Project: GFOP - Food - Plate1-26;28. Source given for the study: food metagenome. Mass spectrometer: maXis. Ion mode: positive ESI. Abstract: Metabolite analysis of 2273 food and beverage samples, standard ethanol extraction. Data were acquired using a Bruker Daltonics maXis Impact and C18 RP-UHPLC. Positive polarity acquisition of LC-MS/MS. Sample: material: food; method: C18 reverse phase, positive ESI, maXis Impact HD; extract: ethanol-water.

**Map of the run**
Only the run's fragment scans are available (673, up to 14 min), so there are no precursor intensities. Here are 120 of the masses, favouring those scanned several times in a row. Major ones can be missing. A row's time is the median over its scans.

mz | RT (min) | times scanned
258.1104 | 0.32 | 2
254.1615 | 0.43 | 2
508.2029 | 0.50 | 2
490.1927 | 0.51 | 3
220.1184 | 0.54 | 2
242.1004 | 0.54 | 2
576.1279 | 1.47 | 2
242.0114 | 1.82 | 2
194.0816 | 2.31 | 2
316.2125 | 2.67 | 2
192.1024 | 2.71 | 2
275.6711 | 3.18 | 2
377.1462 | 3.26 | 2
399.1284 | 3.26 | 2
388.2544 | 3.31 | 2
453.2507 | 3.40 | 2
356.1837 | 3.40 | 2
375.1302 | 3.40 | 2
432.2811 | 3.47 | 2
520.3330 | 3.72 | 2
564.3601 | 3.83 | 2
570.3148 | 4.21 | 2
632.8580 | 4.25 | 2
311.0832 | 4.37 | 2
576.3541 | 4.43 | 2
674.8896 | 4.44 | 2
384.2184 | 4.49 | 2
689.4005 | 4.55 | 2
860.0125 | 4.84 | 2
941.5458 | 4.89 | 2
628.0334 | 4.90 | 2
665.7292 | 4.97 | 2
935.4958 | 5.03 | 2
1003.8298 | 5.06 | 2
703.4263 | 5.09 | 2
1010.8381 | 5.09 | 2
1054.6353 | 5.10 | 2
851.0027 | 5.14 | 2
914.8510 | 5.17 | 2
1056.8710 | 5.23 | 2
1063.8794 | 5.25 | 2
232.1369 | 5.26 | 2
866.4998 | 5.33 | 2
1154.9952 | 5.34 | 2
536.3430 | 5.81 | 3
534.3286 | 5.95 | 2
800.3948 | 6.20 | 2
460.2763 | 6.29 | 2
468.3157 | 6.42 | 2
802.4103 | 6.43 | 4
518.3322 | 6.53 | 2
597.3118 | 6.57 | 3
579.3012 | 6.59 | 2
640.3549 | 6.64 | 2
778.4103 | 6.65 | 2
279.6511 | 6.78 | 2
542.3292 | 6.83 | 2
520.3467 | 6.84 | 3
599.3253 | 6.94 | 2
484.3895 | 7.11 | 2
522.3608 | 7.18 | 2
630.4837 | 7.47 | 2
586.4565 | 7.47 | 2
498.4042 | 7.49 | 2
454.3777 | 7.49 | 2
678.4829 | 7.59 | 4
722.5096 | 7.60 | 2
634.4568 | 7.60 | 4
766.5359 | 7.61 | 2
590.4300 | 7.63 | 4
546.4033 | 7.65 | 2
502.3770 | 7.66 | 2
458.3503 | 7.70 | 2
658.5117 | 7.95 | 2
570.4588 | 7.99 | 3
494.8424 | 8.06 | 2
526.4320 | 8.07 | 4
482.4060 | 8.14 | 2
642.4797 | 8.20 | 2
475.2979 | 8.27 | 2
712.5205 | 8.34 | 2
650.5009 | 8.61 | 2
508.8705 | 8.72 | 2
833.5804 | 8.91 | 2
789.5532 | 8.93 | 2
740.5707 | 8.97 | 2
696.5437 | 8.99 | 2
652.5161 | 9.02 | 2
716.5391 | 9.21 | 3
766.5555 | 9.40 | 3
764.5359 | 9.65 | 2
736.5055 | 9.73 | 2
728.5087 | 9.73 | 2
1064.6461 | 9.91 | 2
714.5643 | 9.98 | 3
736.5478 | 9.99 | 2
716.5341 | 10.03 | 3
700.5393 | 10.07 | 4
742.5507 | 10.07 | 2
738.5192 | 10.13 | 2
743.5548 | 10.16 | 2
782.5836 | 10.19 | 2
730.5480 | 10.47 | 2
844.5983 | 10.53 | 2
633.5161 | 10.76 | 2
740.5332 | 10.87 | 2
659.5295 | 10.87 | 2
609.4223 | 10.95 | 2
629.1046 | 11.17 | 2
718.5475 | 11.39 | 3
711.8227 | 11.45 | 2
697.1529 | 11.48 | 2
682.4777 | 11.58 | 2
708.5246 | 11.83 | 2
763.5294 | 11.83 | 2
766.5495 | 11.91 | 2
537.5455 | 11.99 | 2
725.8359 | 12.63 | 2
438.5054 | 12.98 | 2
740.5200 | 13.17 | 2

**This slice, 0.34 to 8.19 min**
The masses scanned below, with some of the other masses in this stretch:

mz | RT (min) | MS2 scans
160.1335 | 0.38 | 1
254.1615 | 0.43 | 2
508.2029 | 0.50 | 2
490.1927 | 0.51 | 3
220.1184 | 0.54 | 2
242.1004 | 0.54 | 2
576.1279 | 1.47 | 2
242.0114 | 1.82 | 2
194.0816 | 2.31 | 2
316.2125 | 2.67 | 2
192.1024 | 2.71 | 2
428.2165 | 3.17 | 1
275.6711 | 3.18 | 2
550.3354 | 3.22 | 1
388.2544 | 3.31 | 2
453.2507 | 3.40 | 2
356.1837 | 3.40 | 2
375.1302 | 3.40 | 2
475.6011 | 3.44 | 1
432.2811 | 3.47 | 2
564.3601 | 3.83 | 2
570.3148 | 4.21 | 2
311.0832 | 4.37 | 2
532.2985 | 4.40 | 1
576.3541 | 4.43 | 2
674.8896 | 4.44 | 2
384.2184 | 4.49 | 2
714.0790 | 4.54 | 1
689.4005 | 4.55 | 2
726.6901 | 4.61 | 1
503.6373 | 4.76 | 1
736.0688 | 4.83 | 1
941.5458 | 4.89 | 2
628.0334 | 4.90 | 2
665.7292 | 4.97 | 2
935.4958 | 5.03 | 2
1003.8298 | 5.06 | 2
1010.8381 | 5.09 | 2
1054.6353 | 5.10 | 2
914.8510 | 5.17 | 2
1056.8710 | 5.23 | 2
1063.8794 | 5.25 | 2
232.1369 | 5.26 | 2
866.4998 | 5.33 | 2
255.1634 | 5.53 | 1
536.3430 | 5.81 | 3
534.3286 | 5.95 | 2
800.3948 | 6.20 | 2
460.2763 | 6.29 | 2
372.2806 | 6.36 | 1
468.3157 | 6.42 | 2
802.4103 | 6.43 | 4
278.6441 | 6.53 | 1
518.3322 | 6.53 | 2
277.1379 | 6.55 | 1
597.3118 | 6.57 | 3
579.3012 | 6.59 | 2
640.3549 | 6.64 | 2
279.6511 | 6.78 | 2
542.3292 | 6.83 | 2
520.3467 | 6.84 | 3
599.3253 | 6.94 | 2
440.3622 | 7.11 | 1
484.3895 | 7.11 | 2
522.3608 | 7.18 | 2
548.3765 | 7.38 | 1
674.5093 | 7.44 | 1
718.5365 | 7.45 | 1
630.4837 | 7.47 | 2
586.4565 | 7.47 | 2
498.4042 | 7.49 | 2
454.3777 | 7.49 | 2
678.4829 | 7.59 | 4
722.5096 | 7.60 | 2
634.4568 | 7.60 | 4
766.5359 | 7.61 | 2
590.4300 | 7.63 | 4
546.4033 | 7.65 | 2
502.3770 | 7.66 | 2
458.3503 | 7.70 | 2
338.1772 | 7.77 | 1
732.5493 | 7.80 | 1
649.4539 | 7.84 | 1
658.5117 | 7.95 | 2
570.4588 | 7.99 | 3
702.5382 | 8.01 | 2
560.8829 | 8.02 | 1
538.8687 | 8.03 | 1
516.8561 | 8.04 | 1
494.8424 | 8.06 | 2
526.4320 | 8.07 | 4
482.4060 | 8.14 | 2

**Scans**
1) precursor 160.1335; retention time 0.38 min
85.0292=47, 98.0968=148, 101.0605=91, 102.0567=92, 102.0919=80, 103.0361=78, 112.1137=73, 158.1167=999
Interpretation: Best ion formula, uncertain: C8H18NO2+. A better scan would help confirm this.

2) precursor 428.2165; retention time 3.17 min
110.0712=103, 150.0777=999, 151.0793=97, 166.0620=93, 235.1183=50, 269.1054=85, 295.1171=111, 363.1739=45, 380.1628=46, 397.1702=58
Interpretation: Best ion formula, uncertain: C21H31N3NaO5+. Another ion of the same compound would help confirm this.
Peak formulas, by exact mass:
- m/z 110.0712 C5H8N3+
- m/z 150.0777 C5H12NO4+
- m/z 166.0620 C7H8N3O2+
- m/z 295.1171 C13H17N3O5+•

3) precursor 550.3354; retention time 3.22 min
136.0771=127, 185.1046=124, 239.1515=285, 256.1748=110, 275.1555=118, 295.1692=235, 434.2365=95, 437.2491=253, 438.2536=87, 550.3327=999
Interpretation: Low-mass fragments fit 136.0771 C8H10NO+. Commonly read as 136.0771 (tyrosine immonium), though other structures fit. No formula scored well. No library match.

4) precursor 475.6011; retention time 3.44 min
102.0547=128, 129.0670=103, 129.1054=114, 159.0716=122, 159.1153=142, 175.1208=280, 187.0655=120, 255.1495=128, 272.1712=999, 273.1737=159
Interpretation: Low-mass fragments fit 102.0547 C4H8NO2+. No formula scored well. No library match.

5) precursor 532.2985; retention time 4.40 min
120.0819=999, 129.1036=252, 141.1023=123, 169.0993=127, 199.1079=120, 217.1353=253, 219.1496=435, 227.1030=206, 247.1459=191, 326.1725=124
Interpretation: Low-mass fragments fit 129.1036 C6H13N2O+, 120.0819 C8H10N+. Commonly read as 120.0819 (phenylalanine immonium), though other structures fit. No formula scored well. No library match.

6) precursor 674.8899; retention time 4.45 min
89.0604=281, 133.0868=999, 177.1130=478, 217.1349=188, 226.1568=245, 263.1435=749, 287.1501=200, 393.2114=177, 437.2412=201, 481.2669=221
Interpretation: Low-mass fragments fit 133.0868 C6H13O3+, 89.0604 C4H9O2+. Commonly read as 133.0868 (polyethylene glycol unit), 89.0604 (polyethylene glycol unit), though other structures fit. No formula scored well. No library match.

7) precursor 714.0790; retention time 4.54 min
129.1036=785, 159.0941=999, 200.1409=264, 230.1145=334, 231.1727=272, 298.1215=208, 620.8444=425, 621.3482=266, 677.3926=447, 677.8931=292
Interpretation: Low-mass fragments fit 129.1036 C6H13N2O+. No formula scored well. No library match.

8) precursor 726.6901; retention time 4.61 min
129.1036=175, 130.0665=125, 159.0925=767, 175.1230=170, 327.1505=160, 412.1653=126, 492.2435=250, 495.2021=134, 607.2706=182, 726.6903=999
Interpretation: Low-mass fragments fit 159.0925 C10H11N2+, 130.0665 C9H8N+, 129.1036 C6H13N2O+. Commonly read as 159.0925 (tryptophan immonium), 130.0665 (indole methylene), though other structures fit. No formula scored well. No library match.

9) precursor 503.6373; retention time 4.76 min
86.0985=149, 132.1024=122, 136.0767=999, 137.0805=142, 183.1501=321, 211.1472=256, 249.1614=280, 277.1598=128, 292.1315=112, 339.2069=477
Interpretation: Low-mass fragments fit 136.0767 C8H10NO+, 132.1024 C6H14NO2+. Commonly read as 136.0767 (tyrosine immonium), though other structures fit. No formula scored well. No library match.

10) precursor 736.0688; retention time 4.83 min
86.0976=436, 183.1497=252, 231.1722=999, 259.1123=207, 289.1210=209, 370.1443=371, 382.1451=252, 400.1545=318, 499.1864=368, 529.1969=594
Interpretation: Low-mass fragments fit 86.0976 C5H12N+. Commonly read as 86.0976 (leucine or isoleucine immonium), though other structures fit. No formula scored well. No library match.

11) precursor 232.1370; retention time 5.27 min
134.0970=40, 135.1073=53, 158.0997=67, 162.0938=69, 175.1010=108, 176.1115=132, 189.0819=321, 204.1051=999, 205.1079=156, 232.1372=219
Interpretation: Mass differences fit C2H4 to 204.1051. Candidate ion formulas, none certain: C11H22NO2S+ 0.71. If right, neutral C11H21NO2S, [M+H]+. If C11H22NO2S+: peaks explained: 204.1051 C9H18NO2S+, 176.1115 C8H18NOS+, 158.0997 C8H16NS+. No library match.

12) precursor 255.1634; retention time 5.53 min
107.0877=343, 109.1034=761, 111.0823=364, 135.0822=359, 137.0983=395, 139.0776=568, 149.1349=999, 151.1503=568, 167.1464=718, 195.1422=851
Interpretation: Mass differences fit C2H4O2 to 195.1422. No formula scored well. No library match.

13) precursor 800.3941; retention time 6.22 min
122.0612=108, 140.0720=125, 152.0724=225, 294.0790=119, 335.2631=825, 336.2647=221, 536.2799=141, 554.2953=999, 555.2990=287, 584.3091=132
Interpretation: Low-mass fragments fit 140.0720 C7H10NO2+, 122.0612 C7H8NO+. No formula scored well. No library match.

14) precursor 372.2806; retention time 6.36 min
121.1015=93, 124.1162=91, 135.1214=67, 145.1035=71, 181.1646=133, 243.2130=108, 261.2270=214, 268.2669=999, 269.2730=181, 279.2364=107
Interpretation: Low-mass fragments fit 121.1015 C9H13+. No formula scored well. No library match.

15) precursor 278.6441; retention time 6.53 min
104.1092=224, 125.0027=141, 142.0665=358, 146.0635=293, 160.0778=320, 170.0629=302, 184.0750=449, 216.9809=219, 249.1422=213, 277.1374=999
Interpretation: No formula scored well. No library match.

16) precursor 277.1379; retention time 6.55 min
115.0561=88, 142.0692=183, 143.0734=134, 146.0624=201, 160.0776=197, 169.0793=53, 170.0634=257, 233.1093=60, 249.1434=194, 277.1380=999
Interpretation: Mass differences fit CO to 249.1434. No formula scored well. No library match.

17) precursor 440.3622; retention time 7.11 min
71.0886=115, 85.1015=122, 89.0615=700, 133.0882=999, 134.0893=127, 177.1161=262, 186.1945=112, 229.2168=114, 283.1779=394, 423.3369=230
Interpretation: Mass differences fit NH3 to 423.3369. Low-mass fragments fit 85.1015 C6H13+. No formula scored well. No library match.

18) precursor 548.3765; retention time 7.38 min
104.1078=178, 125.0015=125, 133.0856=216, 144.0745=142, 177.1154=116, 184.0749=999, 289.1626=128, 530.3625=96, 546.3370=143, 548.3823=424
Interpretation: Low-mass fragments fit 104.1078 C5H14NO+. Commonly read as 104.1078 (choline), though other structures fit. No formula scored well. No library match.

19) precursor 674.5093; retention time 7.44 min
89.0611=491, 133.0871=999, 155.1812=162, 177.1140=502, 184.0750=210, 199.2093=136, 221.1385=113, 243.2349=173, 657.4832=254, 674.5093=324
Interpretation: Mass differences fit NH3 to 657.4832. Low-mass fragments fit 133.0871 C6H13O3+. Commonly read as 133.0871 (polyethylene glycol unit), though other structures fit. No formula scored well. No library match.

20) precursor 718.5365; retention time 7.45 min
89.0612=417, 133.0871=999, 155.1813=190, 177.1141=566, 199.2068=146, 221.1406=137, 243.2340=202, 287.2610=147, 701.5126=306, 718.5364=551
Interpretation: Mass differences fit NH3 to 701.5126. Low-mass fragments fit 133.0871 C6H13O3+. Commonly read as 133.0871 (polyethylene glycol unit), though other structures fit. No formula scored well. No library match.

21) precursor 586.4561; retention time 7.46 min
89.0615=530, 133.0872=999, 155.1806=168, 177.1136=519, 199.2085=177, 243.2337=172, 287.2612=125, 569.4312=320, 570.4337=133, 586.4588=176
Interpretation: [M+NH4]+ of C29H60O10; a weak lead is CCCCCCCCCCCOCCOCCOCCOCCOCCOCCOCCOCCOCCO or something close to it. Likely class: Organooxygen compounds.
Peak formulas, by exact mass:
- m/z 133.0872 C6H13O3+
- m/z 155.1806 C11H23+
- m/z 177.1136 C8H17O4+
- m/z 243.2337 C15H31O2+
- m/z 287.2612 C20H33N+•
- m/z 569.4312 C29H61O10+
- m/z 586.4588 C29H64NO10+ (precursor)

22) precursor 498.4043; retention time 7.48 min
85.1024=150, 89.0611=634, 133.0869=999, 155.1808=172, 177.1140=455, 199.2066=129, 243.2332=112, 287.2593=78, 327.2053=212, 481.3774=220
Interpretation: Mass differences fit NH3 to 481.3774. Low-mass fragments fit 155.1808 C11H23+, 133.0869 C6H13O3+. Commonly read as 133.0869 (polyethylene glycol unit), though other structures fit. No formula scored well. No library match.

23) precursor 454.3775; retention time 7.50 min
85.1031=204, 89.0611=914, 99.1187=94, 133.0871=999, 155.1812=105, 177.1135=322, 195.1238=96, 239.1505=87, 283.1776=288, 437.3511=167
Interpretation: Mass differences fit NH3 to 437.3511. Low-mass fragments fit 133.0871 C6H13O3+. Commonly read as 133.0871 (polyethylene glycol unit), though other structures fit. No formula scored well. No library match.

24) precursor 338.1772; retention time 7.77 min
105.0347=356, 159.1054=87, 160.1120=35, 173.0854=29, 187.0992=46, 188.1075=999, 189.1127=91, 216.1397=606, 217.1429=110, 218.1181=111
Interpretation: Candidate ion formulas, none certain: C21H24NO3+ 0.33. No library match.

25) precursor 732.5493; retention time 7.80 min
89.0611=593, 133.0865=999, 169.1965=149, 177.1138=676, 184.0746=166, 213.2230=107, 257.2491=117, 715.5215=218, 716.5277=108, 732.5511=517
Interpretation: [M+NH4]+ of C36H74O13; a weak lead is CCCCCCCCCCCCOCCOCCOCCOCCOCCOCCOCCOCCOCCOCCOCCOCCO or something close to it. Likely class: Organooxygen compounds.
Peak formulas, by exact mass:
- m/z 133.0865 C6H13O3+
- m/z 169.1965 C12H25+
- m/z 177.1138 C8H17O4+
- m/z 213.2230 C14H29O+
- m/z 257.2491 C16H33O2+
- m/z 715.5215 C36H75O13+
- m/z 732.5511 C36H78NO13+ (precursor)
Candidates for C36H74O13 [M+NH4]+, with the chance of each:
- CCCCCCCCCCCCOCCOCCOCCOCCOCCOCCOCCOCCOCCOCCOCCOCCO: 42%
- none of these: 58%

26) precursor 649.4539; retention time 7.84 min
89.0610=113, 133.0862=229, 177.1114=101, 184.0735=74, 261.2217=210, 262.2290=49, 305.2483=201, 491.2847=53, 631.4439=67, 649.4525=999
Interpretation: Mass differences fit H2O to 631.4439. No formula scored well. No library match.

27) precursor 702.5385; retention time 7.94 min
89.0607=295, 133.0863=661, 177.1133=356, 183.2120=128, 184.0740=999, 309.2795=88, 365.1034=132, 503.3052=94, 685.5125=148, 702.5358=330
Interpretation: Mass differences fit NH3 to 685.5125. Low-mass fragments fit 89.0607 C4H9O2+. Commonly read as 89.0607 (polyethylene glycol unit), though other structures fit. No formula scored well. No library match.

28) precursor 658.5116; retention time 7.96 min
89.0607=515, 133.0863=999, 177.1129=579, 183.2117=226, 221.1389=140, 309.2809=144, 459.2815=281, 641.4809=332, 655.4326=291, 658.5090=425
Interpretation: [M+NH4]+ of C33H68O11; a weak lead is C13-Alcohol-10-ethoxylate, CCCCCCCCCCCCCOCCOCCOCCOCCOCCOCCOCCOCCOCCOCCO or something close to it. Likely class: Organooxygen compounds.
Peak formulas, by exact mass:
- m/z 89.0607 C4H9O2+
- m/z 133.0863 C6H13O3+
- m/z 177.1129 C8H17O4+
- m/z 183.2117 C13H27+
- m/z 221.1389 C10H21O5+
- m/z 309.2809 C20H37O2+
- m/z 459.2815 C20H43O11+
- m/z 658.5090 C33H72NO11+ (precursor)
Candidates for C33H68O11 [M+NH4]+, with the chance of each:
- C13-Alcohol-10-ethoxylate, CCCCCCCCCCCCCOCCOCCOCCOCCOCCOCCOCCOCCOCCOCCO: 40%
- CC(C)CCCCCCCCCCOCCOCCOCCOCCOCCOCCOCCOCCOCCOCCO: 7%
- none of these: 53%

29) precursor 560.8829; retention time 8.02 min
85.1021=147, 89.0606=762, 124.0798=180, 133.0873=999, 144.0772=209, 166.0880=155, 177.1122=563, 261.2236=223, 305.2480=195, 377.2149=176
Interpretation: Low-mass fragments fit 144.0772 C5H10N3O2+, 133.0873 C6H13O3+, 89.0606 C4H9O2+, 85.1021 C6H13+. Commonly read as 133.0873 (polyethylene glycol unit), 89.0606 (polyethylene glycol unit), though other structures fit. No formula scored well. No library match.

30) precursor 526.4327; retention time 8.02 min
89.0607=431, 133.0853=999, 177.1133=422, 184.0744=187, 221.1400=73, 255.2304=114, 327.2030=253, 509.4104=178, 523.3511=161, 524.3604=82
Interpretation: Composition C27H60NO8+; not identified further. A better scan would help confirm this.

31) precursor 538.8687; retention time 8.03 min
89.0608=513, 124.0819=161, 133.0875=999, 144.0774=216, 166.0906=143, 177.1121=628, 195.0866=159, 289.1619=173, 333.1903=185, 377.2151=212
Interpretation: Low-mass fragments fit 89.0608 C4H9O2+. Commonly read as 89.0608 (polyethylene glycol unit), though other structures fit. No formula scored well. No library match.

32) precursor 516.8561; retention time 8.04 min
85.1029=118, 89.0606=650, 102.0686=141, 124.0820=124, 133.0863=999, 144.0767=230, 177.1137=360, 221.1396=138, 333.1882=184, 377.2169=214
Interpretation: Low-mass fragments fit 144.0767 C5H10N3O2+, 89.0606 C4H9O2+. Commonly read as 89.0606 (polyethylene glycol unit), though other structures fit. No formula scored well. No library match.

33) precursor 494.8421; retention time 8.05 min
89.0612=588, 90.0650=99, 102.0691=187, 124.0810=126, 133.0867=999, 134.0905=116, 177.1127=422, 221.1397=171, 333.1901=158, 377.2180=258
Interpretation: Low-mass fragments fit 133.0867 C6H13O3+. Commonly read as 133.0867 (polyethylene glycol unit), though other structures fit. No formula scored well. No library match.

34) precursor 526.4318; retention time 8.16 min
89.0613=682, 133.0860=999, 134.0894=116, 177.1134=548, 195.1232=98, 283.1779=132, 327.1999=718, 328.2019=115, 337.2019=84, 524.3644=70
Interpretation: Composition C27H60NO8+; not identified further. A better scan would help confirm this.

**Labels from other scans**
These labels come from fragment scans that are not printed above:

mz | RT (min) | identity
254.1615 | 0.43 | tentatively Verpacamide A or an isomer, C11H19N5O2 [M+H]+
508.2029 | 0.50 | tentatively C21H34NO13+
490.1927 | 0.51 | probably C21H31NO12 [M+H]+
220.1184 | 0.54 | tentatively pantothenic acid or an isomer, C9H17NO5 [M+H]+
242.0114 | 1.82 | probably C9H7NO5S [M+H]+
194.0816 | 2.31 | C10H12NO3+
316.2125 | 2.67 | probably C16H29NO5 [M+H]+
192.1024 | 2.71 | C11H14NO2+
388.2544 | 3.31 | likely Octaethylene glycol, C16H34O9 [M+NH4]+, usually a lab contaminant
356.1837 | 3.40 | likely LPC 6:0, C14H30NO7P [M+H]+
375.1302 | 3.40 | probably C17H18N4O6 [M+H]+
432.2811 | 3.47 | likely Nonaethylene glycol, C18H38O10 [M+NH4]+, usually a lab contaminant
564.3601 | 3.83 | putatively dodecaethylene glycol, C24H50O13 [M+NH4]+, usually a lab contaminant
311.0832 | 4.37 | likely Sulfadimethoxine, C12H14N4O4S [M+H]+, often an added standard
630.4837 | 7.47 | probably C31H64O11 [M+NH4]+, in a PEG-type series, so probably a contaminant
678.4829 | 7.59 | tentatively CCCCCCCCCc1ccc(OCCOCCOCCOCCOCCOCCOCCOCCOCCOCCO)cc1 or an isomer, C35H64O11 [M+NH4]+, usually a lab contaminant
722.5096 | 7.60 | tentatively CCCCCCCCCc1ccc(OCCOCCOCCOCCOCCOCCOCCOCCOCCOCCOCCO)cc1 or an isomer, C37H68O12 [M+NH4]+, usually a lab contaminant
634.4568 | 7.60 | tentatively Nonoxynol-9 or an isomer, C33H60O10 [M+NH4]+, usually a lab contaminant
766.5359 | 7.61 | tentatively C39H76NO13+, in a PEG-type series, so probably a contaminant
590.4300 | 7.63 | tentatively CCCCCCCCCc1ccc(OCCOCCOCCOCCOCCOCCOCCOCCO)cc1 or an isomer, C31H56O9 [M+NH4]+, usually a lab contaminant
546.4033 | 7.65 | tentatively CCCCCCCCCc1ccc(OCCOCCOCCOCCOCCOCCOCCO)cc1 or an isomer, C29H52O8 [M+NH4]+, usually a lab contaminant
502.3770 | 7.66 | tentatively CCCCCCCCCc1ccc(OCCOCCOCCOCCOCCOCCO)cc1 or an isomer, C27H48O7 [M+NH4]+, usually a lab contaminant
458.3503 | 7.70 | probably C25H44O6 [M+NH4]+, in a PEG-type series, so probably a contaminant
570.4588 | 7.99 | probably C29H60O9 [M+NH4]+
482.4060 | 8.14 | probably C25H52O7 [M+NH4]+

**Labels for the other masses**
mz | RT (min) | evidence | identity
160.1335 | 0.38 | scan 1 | tentatively C8H18NO2+
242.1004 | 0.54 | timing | probably [M+Na]+ of the molecule that gives 220.1184 (tentatively pantothenic acid or an isomer)
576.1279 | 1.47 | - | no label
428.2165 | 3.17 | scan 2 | tentatively C21H31N3NaO5+
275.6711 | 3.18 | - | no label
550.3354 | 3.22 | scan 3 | no label
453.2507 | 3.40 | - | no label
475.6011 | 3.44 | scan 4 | no label
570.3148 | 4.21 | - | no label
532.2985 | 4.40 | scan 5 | no label
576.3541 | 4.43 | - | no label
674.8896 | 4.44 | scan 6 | no label
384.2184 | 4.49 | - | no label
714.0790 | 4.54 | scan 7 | no label
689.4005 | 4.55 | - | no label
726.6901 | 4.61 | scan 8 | no label
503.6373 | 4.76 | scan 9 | no label
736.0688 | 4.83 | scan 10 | no label
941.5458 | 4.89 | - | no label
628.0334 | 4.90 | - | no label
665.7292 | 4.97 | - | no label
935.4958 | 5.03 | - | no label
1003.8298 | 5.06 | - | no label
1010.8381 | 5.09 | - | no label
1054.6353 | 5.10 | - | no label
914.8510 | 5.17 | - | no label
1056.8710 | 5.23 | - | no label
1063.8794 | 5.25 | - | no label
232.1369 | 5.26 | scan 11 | no label
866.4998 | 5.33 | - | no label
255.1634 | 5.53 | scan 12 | no label
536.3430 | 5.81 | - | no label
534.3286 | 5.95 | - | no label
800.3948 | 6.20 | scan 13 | no label
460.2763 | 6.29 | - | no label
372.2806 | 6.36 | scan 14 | no label
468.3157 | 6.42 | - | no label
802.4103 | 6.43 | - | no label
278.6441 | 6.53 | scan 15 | no label
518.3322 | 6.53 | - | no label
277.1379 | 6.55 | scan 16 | no label
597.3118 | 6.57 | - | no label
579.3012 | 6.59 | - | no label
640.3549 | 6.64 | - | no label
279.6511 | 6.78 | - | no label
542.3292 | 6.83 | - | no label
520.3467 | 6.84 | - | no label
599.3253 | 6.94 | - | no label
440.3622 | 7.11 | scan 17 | no label
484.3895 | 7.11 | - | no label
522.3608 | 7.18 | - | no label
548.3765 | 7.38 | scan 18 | no label
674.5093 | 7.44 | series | likely an ethoxylated polymer, in a series 44.026 Da apart in neutral mass
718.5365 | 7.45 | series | likely an ethoxylated polymer, in a series 44.026 Da apart in neutral mass
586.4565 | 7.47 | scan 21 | tentatively CCCCCCCCCCCOCCOCCOCCOCCOCCOCCOCCOCCOCCO or an isomer, C29H60O10 [M+NH4]+, usually a lab contaminant
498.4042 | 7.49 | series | likely an ethoxylated polymer, in a series 44.026 Da apart in neutral mass
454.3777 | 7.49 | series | likely an ethoxylated polymer, in a series 44.026 Da apart in neutral mass
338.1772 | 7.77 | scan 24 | no label
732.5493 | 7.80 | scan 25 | tentatively CCCCCCCCCCCCOCCOCCOCCOCCOCCOCCOCCOCCOCCOCCOCCOCCO or an isomer, C36H74O13 [M+NH4]+, usually a lab contaminant
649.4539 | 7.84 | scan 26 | no label
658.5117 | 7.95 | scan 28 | tentatively C13-Alcohol-10-ethoxylate or an isomer, C33H68O11 [M+NH4]+, usually a lab contaminant
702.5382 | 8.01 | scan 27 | no label
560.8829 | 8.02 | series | likely an ethoxylated polymer, in a series 44.026 Da apart in neutral mass
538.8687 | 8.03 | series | likely an ethoxylated polymer, in a series 44.026 Da apart in neutral mass
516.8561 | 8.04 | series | likely an ethoxylated polymer, in a series 44.026 Da apart in neutral mass
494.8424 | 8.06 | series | likely an ethoxylated polymer, in a series 44.026 Da apart in neutral mass
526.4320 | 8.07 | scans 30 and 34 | probably C27H60NO8+

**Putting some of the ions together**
- At 0.54 min, 2 masses probably come from one molecule, tentatively pantothenic acid or an isomer (C9H17NO5): 220.1184 [M+H]+ and 242.1004 [M+Na]+.